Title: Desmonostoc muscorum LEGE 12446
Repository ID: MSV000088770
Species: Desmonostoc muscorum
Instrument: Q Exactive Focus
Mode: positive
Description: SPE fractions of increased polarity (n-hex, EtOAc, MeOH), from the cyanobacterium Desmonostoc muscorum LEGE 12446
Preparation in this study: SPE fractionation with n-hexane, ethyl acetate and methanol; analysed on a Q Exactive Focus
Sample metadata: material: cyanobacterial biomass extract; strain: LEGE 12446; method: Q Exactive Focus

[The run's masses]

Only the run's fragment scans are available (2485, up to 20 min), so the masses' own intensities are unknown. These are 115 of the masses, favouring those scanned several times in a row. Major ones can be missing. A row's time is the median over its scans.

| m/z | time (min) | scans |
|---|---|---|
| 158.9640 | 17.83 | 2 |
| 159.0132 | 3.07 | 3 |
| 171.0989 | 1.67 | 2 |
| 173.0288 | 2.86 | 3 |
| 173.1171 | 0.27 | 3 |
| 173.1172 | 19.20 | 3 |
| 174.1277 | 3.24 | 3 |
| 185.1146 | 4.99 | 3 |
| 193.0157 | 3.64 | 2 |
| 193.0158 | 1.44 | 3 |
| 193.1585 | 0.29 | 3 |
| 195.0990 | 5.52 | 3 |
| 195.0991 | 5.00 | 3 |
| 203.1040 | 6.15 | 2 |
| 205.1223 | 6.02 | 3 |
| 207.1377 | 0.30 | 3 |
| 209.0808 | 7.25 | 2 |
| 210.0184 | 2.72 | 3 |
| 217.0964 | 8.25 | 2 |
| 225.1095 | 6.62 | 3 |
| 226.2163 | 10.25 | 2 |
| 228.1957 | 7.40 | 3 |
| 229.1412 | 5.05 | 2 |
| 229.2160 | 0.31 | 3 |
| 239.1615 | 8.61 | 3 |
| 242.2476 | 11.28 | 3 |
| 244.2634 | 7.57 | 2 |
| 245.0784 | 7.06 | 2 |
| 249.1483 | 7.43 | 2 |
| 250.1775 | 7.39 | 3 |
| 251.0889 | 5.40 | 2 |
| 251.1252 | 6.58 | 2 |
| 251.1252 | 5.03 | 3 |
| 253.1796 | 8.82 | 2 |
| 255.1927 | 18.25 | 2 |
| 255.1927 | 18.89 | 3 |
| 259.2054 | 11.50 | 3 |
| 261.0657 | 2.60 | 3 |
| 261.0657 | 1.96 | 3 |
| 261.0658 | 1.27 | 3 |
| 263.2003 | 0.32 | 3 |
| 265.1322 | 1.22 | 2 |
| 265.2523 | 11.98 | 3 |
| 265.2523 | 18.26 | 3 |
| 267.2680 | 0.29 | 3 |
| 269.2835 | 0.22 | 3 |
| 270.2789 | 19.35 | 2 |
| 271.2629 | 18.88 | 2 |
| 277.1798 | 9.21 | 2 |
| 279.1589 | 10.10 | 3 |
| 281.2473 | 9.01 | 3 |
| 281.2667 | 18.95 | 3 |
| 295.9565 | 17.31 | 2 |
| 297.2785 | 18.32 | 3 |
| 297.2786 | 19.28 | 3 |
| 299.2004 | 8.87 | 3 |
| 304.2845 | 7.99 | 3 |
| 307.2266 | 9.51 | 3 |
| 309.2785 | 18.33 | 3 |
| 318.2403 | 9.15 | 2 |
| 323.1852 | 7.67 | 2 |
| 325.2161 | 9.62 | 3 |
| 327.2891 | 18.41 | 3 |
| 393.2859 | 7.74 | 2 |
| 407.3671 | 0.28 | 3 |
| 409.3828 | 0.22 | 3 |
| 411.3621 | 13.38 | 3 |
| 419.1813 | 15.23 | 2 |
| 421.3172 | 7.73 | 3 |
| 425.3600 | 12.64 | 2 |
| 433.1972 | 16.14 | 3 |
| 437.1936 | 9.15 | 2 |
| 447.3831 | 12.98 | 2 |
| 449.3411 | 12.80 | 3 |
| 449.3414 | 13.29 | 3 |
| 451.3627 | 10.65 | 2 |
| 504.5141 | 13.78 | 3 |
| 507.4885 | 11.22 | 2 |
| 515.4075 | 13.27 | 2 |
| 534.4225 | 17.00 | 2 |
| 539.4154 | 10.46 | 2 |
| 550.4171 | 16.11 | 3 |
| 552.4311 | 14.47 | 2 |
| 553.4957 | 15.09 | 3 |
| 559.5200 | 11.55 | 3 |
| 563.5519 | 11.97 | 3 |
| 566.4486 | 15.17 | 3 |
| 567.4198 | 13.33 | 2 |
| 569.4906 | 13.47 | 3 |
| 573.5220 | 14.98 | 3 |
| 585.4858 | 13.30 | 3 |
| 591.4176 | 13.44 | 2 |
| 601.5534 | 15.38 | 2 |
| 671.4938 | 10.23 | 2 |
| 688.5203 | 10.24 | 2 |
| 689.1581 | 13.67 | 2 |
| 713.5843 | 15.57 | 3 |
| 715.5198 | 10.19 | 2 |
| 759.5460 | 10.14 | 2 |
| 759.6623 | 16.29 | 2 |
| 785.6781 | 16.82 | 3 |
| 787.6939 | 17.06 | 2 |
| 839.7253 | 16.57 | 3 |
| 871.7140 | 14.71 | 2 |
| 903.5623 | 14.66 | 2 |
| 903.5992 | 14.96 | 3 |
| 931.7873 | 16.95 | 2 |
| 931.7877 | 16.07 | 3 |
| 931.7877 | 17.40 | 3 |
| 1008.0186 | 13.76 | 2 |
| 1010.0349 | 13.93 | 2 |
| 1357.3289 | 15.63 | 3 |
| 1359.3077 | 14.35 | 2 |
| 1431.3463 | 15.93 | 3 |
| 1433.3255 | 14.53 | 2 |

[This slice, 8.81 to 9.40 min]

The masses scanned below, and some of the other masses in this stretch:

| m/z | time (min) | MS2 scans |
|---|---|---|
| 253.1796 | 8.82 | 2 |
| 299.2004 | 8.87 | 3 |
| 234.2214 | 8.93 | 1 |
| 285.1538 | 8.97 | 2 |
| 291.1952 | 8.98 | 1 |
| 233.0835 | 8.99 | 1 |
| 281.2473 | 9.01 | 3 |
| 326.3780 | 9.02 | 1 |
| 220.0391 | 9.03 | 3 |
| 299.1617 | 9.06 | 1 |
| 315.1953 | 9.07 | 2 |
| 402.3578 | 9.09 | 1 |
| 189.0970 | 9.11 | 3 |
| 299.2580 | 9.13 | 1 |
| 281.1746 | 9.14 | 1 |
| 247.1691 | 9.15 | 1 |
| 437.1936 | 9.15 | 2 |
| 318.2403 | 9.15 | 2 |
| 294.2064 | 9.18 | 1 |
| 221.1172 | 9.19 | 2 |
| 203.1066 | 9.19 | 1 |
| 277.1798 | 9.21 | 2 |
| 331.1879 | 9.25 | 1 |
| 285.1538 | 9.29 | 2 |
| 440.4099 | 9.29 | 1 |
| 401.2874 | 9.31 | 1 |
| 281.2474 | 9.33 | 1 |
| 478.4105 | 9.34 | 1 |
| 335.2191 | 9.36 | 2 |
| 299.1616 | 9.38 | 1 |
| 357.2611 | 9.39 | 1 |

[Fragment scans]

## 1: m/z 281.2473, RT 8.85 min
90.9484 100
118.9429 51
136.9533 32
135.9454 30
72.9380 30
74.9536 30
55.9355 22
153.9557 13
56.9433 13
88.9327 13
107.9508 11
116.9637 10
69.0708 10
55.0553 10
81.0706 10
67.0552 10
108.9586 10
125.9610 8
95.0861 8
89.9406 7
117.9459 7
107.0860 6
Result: Best ion formula, uncertain: C18H33O2+. Much of the strong signal is not assigned to this ion.

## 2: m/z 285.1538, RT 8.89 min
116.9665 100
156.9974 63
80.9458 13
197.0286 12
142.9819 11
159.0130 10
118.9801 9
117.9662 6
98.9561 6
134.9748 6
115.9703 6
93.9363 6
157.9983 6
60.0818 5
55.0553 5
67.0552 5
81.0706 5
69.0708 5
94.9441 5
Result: Fragments with one fitting formula: 81.0706 C6H9+, 67.0552 C5H7+. No confident formula. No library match.

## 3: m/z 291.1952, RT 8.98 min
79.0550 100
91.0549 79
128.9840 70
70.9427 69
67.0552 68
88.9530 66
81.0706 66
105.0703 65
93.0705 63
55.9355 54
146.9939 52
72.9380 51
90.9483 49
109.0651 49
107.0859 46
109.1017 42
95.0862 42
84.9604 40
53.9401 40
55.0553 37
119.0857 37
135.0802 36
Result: The ion is C18H27O3+. Confidence 1.00.
Structure candidates for C18H26O3 [M+H]+, most likely first:
  oxabolone, CC12CCC3C4CCC(=O)C(O)=C4CCC3C1CCC2O (0.11)
  other (0.89)
Peaks:
  m/z 135.0802 C9H11O+ (C9H16O2 lost)
  m/z 119.0857 C9H11+ (C9H16O3 lost)
  m/z 109.1017 C8H13+ (C10H14O3 lost)
  m/z 109.0651 C7H9O+ (C11H18O2 lost)
  m/z 107.0859 C8H11+ (C10H16O3 lost)
  m/z 105.0703 C8H9+ (C10H18O3 lost)
  m/z 95.0862 C7H11+ (C11H16O3 lost)
  m/z 93.0705 C7H9+ (C11H18O3 lost)
  m/z 91.0549 C7H7+
  m/z 81.0706 C6H9+
  m/z 79.0550 C6H7+
  m/z 67.0552 C5H7+
  m/z 55.0553 C4H7+

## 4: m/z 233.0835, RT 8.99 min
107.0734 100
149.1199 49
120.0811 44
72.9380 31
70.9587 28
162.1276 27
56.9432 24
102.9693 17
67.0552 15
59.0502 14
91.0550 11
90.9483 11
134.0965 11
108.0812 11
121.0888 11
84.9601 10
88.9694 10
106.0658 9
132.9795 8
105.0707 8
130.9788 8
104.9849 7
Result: Fragments with one fitting formula: 120.0811 C8H10N+, 106.0658 C7H8N+, 105.0707 C8H9+, 91.0550 C7H7+, 67.0552 C5H7+. No confident formula. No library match.

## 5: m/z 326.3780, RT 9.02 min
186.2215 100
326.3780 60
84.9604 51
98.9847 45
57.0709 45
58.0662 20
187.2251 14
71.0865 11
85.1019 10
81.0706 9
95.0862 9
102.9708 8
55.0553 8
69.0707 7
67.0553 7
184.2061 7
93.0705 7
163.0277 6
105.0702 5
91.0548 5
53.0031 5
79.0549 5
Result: Fragments with one fitting formula: 105.0702 C8H9+, 95.0862 C7H11+, 93.0705 C7H9+, 85.1019 C6H13+, 81.0706 C6H9+, 71.0865 C5H11+, 69.0707 C5H9+. No confident formula. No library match.

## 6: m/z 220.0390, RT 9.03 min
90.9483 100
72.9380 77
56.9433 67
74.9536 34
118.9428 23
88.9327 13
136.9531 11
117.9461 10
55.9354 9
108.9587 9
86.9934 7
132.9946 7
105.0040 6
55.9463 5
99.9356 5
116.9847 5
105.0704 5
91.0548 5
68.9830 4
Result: Likely inorganic or metal-containing ion. Confidence 0.80.

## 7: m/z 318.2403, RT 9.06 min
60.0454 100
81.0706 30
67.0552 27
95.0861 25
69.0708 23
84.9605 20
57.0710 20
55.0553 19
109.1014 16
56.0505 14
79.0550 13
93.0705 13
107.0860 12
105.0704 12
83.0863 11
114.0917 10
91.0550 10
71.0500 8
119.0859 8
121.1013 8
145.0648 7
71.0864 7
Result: Fragments with one fitting formula: 121.1013 C9H13+, 114.0917 C6H12NO+, 109.1014 C8H13+, 107.0860 C8H11+, 105.0704 C8H9+, 95.0861 C7H11+, 93.0705 C7H9+, 91.0550 C7H7+, 83.0863 C6H11+, 81.0706 C6H9+, 79.0550 C6H7+, 71.0864 C5H11+, 71.0500 C4H7O+, 69.0708 C5H9+, 67.0552 C5H7+. No confident formula. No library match.

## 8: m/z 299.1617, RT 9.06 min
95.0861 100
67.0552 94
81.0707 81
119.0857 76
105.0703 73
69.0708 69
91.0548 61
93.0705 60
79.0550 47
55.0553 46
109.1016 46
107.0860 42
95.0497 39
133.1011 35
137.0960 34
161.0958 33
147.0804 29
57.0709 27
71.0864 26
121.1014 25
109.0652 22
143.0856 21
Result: The ion is C17H24NaO3+. Another ion of the same compound would help confirm this. Confidence 0.92.
Peaks:
  m/z 147.0804 C10H11O+ (C7H13NaO2 lost)
  m/z 143.0856 C11H11+ (C6H13NaO3 lost)
  m/z 137.0960 C9H13O+ (C8H11NaO2 lost)
  m/z 133.1011 C10H13+ (C7H11NaO3 lost)
  m/z 121.1014 C9H13+ (C8H11NaO3 lost)
  m/z 119.0857 C9H11+ (C8H13NaO3 lost)
  m/z 109.1016 C8H13+ (C9H11NaO3 lost)
  m/z 109.0652 C7H9O+ (C10H15NaO2 lost)
  m/z 107.0860 C8H11+ (C9H13NaO3 lost)
  m/z 105.0703 C8H9+ (C9H15NaO3 lost)
  m/z 95.0861 C7H11+
  m/z 95.0497 C6H7O+
  m/z 93.0705 C7H9+
  m/z 91.0548 C7H7+
  m/z 81.0707 C6H9+
  m/z 79.0550 C6H7+
  m/z 71.0864 C5H11+
  m/z 69.0708 C5H9+
  m/z 67.0552 C5H7+
  m/z 57.0709 C4H9+
  m/z 55.0553 C4H7+

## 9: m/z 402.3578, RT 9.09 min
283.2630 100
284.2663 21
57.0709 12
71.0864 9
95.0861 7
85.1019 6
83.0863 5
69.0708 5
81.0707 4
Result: The ion is C23H48NO4+.

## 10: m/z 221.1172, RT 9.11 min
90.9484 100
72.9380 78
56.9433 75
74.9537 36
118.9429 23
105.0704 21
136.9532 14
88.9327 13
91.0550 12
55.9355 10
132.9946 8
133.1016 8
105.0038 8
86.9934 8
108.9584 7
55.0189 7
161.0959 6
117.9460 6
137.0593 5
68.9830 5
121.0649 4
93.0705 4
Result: Best ion formula, uncertain: C13H17O3+. Much of the strong signal is not assigned to this ion.

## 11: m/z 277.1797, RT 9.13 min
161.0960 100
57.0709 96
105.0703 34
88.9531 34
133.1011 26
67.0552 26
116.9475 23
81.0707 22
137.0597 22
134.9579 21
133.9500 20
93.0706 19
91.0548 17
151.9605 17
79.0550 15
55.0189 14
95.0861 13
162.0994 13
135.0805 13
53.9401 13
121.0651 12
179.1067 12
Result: C17H25O3+; most likely C17H24O3 as [M+H]+. No structure assigned. Confidence 0.74.
Peaks:
  m/z 179.1067 C11H15O2+ (C6H10O lost)
  m/z 161.0960 C11H13O+ (C6H12O2 lost)
  m/z 137.0597 C8H9O2+ (C9H16O lost)
  m/z 135.0805 C9H11O+ (C8H14O2 lost)
  m/z 133.1011 C10H13+ (C7H12O3 lost)
  m/z 121.0651 C8H9O+ (C9H16O2 lost)
  m/z 105.0703 C8H9+ (C9H16O3 lost)
  m/z 95.0861 C7H11+ (C10H14O3 lost)
  m/z 93.0706 C7H9+ (C10H16O3 lost)
  m/z 91.0548 C7H7+ (C10H18O3 lost)
  m/z 81.0707 C6H9+ (C11H16O3 lost)
  m/z 79.0550 C6H7+ (C11H18O3 lost)
  m/z 67.0552 C5H7+
  m/z 57.0709 C4H9+
  m/z 55.0189 C3H3O+

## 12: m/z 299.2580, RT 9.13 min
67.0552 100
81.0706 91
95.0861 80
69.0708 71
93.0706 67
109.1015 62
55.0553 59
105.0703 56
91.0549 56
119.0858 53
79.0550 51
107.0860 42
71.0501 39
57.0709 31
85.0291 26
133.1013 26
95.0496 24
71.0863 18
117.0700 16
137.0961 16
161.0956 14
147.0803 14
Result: The ion is C18H35O3+. Confidence 1.00.
Peaks:
  m/z 137.0961 C9H13O+
  m/z 133.1013 C10H13+
  m/z 119.0858 C9H11+
  m/z 117.0700 C9H9+
  m/z 109.1015 C8H13+ (C10H22O3 lost)
  m/z 107.0860 C8H11+
  m/z 105.0703 C8H9+
  m/z 95.0861 C7H11+
  m/z 95.0496 C6H7O+
  m/z 93.0706 C7H9+
  m/z 91.0549 C7H7+
  m/z 85.0291 C4H5O2+
  m/z 81.0706 C6H9+
  m/z 79.0550 C6H7+
  m/z 71.0863 C5H11+
  m/z 71.0501 C4H7O+
  m/z 69.0708 C5H9+
  m/z 67.0552 C5H7+
  m/z 57.0709 C4H9+
  m/z 55.0553 C4H7+

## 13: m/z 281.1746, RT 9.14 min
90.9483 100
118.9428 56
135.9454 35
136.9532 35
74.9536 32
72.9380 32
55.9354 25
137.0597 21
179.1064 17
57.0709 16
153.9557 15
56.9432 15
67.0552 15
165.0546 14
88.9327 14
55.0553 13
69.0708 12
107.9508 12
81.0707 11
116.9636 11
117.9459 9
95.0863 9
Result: Best ion formula, uncertain: C16H25O4+. Much of the strong signal is not assigned to this ion.

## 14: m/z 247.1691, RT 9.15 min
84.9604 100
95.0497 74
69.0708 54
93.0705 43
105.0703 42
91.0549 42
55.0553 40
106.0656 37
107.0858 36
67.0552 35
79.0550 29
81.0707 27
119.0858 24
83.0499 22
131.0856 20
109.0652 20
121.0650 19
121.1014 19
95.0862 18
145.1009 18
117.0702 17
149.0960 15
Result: The ion is C16H23O2+. Confidence 1.00.
Peaks:
  m/z 149.0960 C10H13O+ (C6H10O lost)
  m/z 131.0856 C10H11+ (C6H12O2 lost)
  m/z 121.1014 C9H13+ (C7H10O2 lost)
  m/z 121.0650 C8H9O+ (C8H14O lost)
  m/z 119.0858 C9H11+ (C7H12O2 lost)
  m/z 117.0702 C9H9+ (C7H14O2 lost)
  m/z 109.0652 C7H9O+ (C9H14O lost)
  m/z 107.0858 C8H11+ (C8H12O2 lost)
  m/z 105.0703 C8H9+ (C8H14O2 lost)
  m/z 95.0862 C7H11+ (C9H12O2 lost)
  m/z 95.0497 C6H7O+ (C10H16O lost)
  m/z 93.0705 C7H9+ (C9H14O2 lost)
  m/z 91.0549 C7H7+ (C9H16O2 lost)
  m/z 83.0499 C5H7O+ (C11H16O lost)
  m/z 81.0707 C6H9+ (C10H14O2 lost)
  m/z 79.0550 C6H7+ (C10H16O2 lost)
  m/z 69.0708 C5H9+ (C11H14O2 lost)
  m/z 67.0552 C5H7+ (C11H16O2 lost)
  m/z 55.0553 C4H7+ (C12H16O2 lost)

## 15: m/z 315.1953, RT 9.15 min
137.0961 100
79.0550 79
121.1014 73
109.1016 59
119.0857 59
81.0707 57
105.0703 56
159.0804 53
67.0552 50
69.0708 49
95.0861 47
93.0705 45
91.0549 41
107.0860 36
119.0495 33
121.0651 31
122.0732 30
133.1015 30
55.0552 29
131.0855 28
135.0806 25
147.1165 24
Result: Tentatively 4-Oxoretinoic acid, CC(C=CC1=C(C)C(=O)CCC1(C)C)=CC=CC(C)=CC(=O)O (C20H26O3, [M+H]+). Confidence 0.51.
Structure candidates for C20H26O3 [M+H]+, most likely first:
  4-Oxoretinoic acid, CC(C=CC1=C(C)C(=O)CCC1(C)C)=CC=CC(C)=CC(=O)O (0.51)
  DACP analog of retinoic acid, CC(=O)C1=C(C=CC(C)=CC=CC(C)=CC(=O)O)C(C)(C)CC1 (0.06)
  other (0.43)
Peaks:
  m/z 159.0804 C11H11O+ (C9H16O2 lost)
  m/z 137.0961 C9H13O+ (C11H14O2 lost)
  m/z 135.0806 C9H11O+ (C11H16O2 lost)
  m/z 133.1015 C10H13+ (C10H14O3 lost)
  m/z 131.0855 C10H11+ (C10H16O3 lost)
  m/z 122.0732 C8H10O+•
  m/z 121.1014 C9H13+ (C11H14O3 lost)
  m/z 121.0651 C8H9O+ (C12H18O2 lost)
  m/z 119.0857 C9H11+ (C11H16O3 lost)
  m/z 119.0495 C8H7O+ (C12H20O2 lost)
  m/z 109.1016 C8H13+
  m/z 107.0860 C8H11+
  m/z 105.0703 C8H9+
  m/z 95.0861 C7H11+
  m/z 93.0705 C7H9+
  m/z 91.0549 C7H7+
  m/z 81.0707 C6H9+
  m/z 79.0550 C6H7+
  m/z 69.0708 C5H9+
  m/z 67.0552 C5H7+
  m/z 55.0552 C4H7+

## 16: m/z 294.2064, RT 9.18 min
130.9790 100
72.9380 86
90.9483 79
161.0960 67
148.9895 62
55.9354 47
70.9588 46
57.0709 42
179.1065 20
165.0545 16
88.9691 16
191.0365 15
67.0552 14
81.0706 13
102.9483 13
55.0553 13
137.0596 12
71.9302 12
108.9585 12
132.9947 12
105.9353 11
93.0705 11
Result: Comes out with scan 11, and the two masses fit one molecule, C17H24O3, as [M+H]+ there and [M+NH4]+ here. The ion is then C17H28NO3+.

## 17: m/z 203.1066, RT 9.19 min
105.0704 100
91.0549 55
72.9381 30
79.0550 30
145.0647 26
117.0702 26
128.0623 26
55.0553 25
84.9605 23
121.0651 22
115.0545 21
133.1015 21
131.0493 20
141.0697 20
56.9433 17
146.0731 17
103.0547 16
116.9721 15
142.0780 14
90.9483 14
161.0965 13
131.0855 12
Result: The ion is C13H15O2+. Confidence 1.00.
Peaks:
  m/z 161.0965 C11H13O+ (C2H2O lost)
  m/z 146.0731 C10H10O+•
  m/z 145.0647 C10H9O+ (C3H6O lost)
  m/z 142.0780 C11H10+•
  m/z 141.0697 C11H9+ (C2H6O2 lost)
  m/z 133.1015 C10H13+ (C3H2O2 lost)
  m/z 131.0855 C10H11+ (C3H4O2 lost)
  m/z 131.0493 C9H7O+ (C4H8O lost)
  m/z 128.0623 C10H8+•
  m/z 121.0651 C8H9O+ (C5H6O lost)
  m/z 117.0702 C9H9+ (C4H6O2 lost)
  m/z 115.0545 C9H7+ (C4H8O2 lost)
  m/z 105.0704 C8H9+ (C5H6O2 lost)
  m/z 103.0547 C8H7+ (C5H8O2 lost)
  m/z 91.0549 C7H7+ (C6H8O2 lost)
  m/z 79.0550 C6H7+ (C7H8O2 lost)
  m/z 55.0553 C4H7+ (C9H8O2 lost)

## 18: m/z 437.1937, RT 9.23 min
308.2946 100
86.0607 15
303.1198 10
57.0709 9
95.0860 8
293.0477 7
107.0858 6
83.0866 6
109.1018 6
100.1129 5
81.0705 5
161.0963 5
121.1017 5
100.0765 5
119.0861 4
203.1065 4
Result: Best ion formula, uncertain: C24H30NaO6+. The call may need more than this one scan. Much of the strong signal is not assigned to this ion.

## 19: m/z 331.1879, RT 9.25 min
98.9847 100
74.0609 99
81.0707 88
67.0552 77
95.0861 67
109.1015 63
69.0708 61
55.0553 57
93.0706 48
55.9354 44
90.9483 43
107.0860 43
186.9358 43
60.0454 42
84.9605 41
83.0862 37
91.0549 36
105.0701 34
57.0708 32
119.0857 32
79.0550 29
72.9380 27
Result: Best ion formula, uncertain: C18H28NaO4+. Confidence 0.84.
Structure candidates for C18H28O4 [M+Na]+, most likely first:
  5-O-Methylembelin, CCCCCCCCCCCC1=C(O)C(=O)C=C(OC)C1=O (0.11)
  other (0.89)
Peaks:
  m/z 119.0857 C9H11+
  m/z 109.1015 C8H13+
  m/z 107.0860 C8H11+
  m/z 105.0701 C8H9+
  m/z 95.0861 C7H11+
  m/z 93.0706 C7H9+
  m/z 91.0549 C7H7+
  m/z 83.0862 C6H11+
  m/z 81.0707 C6H9+
  m/z 79.0550 C6H7+
  m/z 69.0708 C5H9+
  m/z 67.0552 C5H7+
  m/z 57.0708 C4H9+
  m/z 55.0553 C4H7+

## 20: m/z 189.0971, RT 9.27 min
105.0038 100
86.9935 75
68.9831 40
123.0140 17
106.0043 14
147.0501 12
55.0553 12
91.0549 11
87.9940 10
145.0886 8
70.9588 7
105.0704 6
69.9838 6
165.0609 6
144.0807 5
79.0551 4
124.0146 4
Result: Mass differences fit C3H6 to 147.0501. No confident formula. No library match.

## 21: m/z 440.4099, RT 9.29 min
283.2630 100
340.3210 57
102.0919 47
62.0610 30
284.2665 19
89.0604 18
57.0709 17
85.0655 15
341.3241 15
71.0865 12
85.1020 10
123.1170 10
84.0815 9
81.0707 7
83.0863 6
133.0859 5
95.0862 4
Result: C27H54NO3+; most likely C27H53NO3 as [M+H]+. No structure assigned.

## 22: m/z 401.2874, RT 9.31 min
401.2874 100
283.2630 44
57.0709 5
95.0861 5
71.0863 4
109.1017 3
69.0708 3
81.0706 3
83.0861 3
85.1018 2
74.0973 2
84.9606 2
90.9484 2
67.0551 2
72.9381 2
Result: Fragments with one fitting formula: 109.1017 C8H13+, 95.0861 C7H11+, 85.1018 C6H13+, 83.0861 C6H11+, 81.0706 C6H9+, 74.0973 C4H12N+, 71.0863 C5H11+, 69.0708 C5H9+. No confident formula. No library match.

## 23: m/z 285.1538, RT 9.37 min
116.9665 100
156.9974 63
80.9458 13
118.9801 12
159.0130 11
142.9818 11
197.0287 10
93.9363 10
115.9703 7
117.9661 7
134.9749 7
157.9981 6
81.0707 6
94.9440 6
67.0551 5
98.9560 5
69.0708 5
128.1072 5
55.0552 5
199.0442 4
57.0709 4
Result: Fragments with one fitting formula: 81.0707 C6H9+, 69.0708 C5H9+, 67.0551 C5H7+. No confident formula. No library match.

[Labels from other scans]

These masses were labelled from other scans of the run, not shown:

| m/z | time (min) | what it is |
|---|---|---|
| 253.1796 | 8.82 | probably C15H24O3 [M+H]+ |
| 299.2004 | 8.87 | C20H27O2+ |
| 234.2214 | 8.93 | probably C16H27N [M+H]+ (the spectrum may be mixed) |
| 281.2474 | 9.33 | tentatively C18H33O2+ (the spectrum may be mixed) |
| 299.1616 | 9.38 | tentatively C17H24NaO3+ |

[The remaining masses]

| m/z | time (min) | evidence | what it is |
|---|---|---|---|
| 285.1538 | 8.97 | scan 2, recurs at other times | not assigned (perhaps background, or a peak's tail) |
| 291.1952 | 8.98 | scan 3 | C18H27O3+ |
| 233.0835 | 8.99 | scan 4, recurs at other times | not assigned (perhaps background, or a peak's tail) |
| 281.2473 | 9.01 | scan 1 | tentatively C18H33O2+ (the spectrum may be mixed) |
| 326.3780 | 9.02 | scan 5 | not assigned |
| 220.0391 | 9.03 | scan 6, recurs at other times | probably an inorganic or metal-containing ion (perhaps background, or a peak's tail) |
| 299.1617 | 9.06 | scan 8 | probably C17H24NaO3+ |
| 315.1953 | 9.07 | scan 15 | tentatively 4-Oxoretinoic acid, C20H26O3 [M+H]+ |
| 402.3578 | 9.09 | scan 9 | probably C23H48NO4+ |
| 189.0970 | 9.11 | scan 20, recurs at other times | not assigned (perhaps background, or a peak's tail) |
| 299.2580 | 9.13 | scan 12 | C18H35O3+ |
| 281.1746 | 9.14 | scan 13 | tentatively C16H25O4+ (the spectrum may be mixed) |
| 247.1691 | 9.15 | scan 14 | C16H23O2+ |
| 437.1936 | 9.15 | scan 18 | tentatively C24H30NaO6+ (the spectrum may be mixed) |
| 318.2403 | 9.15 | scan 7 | not assigned |
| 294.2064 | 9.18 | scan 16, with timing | probably [M+NH4]+ of the molecule that gives 277.1798 (C17H24O3) |
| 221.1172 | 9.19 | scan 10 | tentatively C13H17O3+ (the spectrum may be mixed) |
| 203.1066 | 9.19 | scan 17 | C13H15O2+ |
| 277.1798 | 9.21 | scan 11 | probably C17H24O3 [M+H]+ |
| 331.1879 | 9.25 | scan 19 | tentatively C18H28NaO4+ |
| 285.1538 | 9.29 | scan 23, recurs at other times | not assigned (perhaps background, or a peak's tail) |
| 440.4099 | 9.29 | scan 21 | probably C27H53NO3 [M+H]+ |
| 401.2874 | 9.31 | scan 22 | not assigned |
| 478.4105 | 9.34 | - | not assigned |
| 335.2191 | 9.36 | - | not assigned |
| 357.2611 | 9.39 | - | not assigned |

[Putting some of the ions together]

- At 9.21 min, 2 masses probably come from one molecule, C17H24O3: 277.1798 [M+H]+ and 294.2064 [M+NH4]+.